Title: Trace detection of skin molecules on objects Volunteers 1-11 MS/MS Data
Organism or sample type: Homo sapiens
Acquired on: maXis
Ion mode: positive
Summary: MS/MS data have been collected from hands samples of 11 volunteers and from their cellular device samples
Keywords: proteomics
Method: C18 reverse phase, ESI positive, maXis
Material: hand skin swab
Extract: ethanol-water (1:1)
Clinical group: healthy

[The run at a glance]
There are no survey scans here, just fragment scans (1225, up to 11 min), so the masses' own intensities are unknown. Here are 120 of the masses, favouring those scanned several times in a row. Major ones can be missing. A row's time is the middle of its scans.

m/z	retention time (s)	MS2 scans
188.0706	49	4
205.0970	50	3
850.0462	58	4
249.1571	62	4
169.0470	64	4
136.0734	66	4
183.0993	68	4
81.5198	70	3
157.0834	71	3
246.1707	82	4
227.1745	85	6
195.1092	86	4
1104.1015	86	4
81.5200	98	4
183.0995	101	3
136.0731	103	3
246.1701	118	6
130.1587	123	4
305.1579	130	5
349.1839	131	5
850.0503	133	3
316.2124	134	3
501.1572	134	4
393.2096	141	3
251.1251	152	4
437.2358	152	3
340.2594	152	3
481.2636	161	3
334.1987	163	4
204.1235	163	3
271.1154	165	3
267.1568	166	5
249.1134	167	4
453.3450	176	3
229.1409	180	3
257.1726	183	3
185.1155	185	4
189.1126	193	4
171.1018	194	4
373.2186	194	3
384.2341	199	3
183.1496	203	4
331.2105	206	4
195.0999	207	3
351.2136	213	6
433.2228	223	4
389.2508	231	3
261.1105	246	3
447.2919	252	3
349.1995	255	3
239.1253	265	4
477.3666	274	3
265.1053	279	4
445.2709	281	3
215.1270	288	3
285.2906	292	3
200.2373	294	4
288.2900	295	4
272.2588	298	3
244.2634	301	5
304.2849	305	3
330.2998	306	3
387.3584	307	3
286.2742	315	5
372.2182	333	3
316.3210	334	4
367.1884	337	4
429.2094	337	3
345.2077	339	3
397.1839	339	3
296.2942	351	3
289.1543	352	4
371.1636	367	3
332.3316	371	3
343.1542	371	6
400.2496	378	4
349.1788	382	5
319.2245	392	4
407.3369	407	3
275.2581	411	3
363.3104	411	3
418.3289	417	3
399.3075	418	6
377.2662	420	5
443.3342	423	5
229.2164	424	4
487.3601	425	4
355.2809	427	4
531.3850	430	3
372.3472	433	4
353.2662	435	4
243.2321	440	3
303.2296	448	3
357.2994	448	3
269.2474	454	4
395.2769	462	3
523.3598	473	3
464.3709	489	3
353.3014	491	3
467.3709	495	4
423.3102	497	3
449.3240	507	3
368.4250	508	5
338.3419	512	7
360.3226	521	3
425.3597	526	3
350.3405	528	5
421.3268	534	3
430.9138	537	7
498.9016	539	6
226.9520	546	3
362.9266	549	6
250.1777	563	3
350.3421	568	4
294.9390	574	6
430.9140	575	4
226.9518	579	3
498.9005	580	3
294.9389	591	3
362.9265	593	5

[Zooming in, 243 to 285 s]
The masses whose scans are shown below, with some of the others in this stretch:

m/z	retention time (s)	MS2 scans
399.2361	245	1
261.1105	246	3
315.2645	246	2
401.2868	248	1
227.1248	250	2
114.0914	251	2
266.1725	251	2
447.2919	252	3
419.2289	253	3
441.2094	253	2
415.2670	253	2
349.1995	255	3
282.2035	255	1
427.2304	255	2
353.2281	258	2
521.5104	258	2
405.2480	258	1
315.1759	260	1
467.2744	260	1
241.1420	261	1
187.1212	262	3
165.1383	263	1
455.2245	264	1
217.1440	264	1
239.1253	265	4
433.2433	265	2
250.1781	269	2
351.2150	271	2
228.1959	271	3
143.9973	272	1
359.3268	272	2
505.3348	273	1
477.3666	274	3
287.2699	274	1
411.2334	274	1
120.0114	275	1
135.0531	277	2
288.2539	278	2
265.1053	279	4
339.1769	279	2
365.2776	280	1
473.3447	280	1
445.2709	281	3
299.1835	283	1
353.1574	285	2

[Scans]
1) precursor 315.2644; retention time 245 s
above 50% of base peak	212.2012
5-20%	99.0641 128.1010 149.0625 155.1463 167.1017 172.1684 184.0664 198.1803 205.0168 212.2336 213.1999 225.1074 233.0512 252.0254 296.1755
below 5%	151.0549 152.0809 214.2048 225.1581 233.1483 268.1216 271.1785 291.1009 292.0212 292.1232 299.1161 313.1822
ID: Best ion formula, uncertain: C17H35N2O3+. This scan alone may not settle the call. Confidence 0.57.
Peak formulas, by exact mass:
172.1684 = C10H22NO+
212.2012 = C13H26NO+
Ranked candidates for C17H34N2O3 [M+H]+:
29% 2-[3-(decanoylamino)propyl-dimethylazaniumyl]acetate, CCCCCCCCCC(=O)NCCC[N+](C)(C)CC(=O)[O-]
71% none of these

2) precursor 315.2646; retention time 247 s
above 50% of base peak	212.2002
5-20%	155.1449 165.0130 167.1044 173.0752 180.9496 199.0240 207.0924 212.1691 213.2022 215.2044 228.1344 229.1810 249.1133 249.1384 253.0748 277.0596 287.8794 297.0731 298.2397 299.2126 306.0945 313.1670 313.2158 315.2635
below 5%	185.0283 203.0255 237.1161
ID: Ranked ion formulas (unconfirmed): C17H35N2O3+, score 0.15.

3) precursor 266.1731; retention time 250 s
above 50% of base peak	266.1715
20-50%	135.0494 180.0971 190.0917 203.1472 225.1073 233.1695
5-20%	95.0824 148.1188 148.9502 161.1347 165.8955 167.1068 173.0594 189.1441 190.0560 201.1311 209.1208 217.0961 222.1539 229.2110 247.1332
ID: Best ion formula, uncertain: C13H25NNaO3+. Another ion of the same compound would help confirm this. Much of the strong signal is not assigned to this ion.

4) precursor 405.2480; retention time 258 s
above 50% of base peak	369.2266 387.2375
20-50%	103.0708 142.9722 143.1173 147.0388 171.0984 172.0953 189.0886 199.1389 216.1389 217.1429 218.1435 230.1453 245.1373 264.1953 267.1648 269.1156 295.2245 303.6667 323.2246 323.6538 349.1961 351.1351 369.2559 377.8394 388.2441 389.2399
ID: C21H35F2O5+; most likely C21H34F2O5 as [M+H]+. No structure assigned. Much of the strong signal is not assigned to this ion.

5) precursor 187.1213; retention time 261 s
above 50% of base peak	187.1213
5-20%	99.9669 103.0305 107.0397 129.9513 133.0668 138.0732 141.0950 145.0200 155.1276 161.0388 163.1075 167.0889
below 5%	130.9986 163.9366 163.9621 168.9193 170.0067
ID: Best ion formula, uncertain: C10H16N2Na+. Another ion of the same compound would help confirm this.

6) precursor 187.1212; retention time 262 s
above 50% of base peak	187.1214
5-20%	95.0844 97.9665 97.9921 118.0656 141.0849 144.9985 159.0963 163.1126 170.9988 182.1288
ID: Best ion formula, uncertain: C10H16N2Na+. Another ion of the same compound would help confirm this.

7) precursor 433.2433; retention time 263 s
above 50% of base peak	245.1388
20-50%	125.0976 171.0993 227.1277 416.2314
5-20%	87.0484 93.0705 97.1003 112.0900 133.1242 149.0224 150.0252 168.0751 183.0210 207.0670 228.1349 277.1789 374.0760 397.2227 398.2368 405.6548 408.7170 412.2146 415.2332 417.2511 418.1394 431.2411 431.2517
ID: Ion formula C21H37O9+; adduct and structure open. This scan alone may not settle the call.

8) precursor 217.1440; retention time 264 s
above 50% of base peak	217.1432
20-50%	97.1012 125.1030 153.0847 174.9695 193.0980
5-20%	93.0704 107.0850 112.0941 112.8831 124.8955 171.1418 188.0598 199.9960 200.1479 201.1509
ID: Best ion formula, uncertain: C11H21O4+. This scan alone may not settle the call.

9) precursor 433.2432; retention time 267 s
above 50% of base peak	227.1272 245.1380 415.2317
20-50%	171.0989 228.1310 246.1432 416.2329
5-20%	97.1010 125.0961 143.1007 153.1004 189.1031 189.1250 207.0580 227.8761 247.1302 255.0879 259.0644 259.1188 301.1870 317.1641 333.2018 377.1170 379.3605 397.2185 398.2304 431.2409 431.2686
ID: Neutral losses: 2 H2O to 397.2185. Low-mass fragments fit 97.1010 C7H13+.

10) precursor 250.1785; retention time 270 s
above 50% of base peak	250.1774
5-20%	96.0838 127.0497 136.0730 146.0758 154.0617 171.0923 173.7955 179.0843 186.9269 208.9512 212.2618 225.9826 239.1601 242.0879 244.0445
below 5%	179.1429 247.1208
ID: Best ion formula, uncertain: C13H25NNaO2+. Another ion of the same compound would help confirm this.

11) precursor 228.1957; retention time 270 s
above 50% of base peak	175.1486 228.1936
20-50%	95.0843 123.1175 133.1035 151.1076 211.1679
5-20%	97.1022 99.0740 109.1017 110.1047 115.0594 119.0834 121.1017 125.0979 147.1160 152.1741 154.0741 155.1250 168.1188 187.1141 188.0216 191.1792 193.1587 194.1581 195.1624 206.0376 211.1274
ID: Neutral losses: NH3 to 211.1679. Low-mass fragments fit 123.1175 C9H15+, 109.1017 C8H13+, 97.1022 C7H13+.

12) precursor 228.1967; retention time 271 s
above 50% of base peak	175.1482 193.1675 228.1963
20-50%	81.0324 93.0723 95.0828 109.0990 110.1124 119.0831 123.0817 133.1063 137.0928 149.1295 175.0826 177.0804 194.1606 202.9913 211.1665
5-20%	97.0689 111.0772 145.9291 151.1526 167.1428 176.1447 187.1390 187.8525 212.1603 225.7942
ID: Best ion formula, uncertain: C13H26NO2+. Much of the strong signal is not assigned to this ion.

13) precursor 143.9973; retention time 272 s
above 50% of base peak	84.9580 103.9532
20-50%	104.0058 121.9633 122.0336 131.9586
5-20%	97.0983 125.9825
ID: Likely inorganic or metal-containing ion. This scan alone may not settle the call. Confidence 0.66.

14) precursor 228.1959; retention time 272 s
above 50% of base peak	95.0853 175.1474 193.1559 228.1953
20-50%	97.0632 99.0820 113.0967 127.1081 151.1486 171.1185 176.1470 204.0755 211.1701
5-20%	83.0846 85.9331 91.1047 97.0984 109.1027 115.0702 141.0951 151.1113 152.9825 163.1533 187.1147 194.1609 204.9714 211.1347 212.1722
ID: Ion formula C13H26NO2+; adduct and structure open. This scan alone may not settle the call.

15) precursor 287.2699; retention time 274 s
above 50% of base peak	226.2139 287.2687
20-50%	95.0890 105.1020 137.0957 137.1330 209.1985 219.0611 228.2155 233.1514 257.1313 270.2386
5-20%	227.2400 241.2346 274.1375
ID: Low-mass fragments fit 137.1330 C10H17+, 105.1020 C4H13N2O+.

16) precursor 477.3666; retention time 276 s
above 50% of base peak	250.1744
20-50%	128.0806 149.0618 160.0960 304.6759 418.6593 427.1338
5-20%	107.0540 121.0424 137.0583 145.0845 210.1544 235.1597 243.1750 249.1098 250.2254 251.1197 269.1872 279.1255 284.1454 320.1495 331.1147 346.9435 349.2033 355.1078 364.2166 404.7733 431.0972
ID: No annotation.

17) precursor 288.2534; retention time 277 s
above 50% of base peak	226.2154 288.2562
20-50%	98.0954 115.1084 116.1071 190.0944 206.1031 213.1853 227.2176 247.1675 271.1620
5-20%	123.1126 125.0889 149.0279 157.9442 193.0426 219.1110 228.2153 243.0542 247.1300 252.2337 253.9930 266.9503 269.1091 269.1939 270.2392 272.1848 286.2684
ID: Neutral losses: H2O to 270.2392. Low-mass fragments fit 98.0954 C6H12N+.

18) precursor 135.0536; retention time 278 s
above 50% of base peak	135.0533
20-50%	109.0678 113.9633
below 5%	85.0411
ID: Best ion formula, uncertain: C5H8N2NaO+. Another ion of the same compound would help confirm this.

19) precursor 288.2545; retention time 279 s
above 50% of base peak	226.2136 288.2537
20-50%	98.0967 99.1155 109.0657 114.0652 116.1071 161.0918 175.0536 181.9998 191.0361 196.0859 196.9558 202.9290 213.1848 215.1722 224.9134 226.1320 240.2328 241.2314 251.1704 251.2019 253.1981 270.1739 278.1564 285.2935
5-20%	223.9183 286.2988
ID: Low-mass fragments fit 98.0967 C6H12N+.

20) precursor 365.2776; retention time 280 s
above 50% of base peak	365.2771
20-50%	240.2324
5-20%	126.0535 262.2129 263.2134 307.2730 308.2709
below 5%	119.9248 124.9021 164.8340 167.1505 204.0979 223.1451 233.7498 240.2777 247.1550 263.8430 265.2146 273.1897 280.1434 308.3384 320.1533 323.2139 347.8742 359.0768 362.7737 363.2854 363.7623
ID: Likely Lauramidopropyl betaine, CCCCCCCCCCCC(=O)NCCC[N+](C)(C)CC(=O)[O-] or a close isomer (C19H38N2O3, [M+Na]+). This scan alone may not settle the call. Confidence 0.89.
Peak formulas, by exact mass:
126.0535 = C4H9NNaO2+
240.2324 = C15H30NO+
262.2129 = C15H29NNaO+
365.2771 = precursor

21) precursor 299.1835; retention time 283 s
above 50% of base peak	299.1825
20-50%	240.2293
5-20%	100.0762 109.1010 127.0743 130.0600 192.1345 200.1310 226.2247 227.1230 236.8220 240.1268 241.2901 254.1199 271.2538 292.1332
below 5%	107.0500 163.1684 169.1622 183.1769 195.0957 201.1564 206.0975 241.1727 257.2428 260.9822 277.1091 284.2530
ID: Low-mass fragments fit 109.1010 C8H13+, 100.0762 C5H10NO+.

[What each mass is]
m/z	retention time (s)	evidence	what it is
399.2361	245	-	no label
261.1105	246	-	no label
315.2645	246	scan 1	tentatively C17H35N2O3+
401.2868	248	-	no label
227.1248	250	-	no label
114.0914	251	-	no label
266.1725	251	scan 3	tentatively C13H25NNaO3+ (the spectrum may be mixed)
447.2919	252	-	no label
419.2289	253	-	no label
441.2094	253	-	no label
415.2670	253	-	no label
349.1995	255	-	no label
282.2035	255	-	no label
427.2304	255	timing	probably [M+Na]+ of the molecule that gives 405.2480 (C21H34F2O5)
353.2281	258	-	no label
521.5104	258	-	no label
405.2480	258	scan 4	probably C21H34F2O5 [M+H]+ (the spectrum may be mixed)
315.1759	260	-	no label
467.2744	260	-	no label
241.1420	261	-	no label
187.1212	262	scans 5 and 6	tentatively C10H16N2Na+
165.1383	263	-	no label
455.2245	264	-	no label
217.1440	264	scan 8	tentatively C11H21O4+
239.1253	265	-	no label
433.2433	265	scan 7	probably C21H37O9+
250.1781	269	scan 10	tentatively C13H25NNaO2+
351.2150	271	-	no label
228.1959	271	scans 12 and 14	tentatively C13H26NO2+ (the spectrum may be mixed)
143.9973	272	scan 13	probably an inorganic or metal-containing ion
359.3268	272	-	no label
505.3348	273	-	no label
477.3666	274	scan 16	no label
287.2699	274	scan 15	no label
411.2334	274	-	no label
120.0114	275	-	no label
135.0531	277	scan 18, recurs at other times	tentatively C5H8N2NaO+ (perhaps background, or a peak's tail)
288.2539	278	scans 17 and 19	no label
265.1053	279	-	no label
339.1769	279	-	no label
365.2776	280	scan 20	likely Lauramidopropyl betaine or an isomer, C19H38N2O3 [M+Na]+, usually a lab contaminant
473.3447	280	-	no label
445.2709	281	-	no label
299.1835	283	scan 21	no label
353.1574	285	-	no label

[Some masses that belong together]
- At 258 s, 2 masses probably come from one molecule, C21H34F2O5: 405.2480 [M+H]+ and 427.2304 [M+Na]+.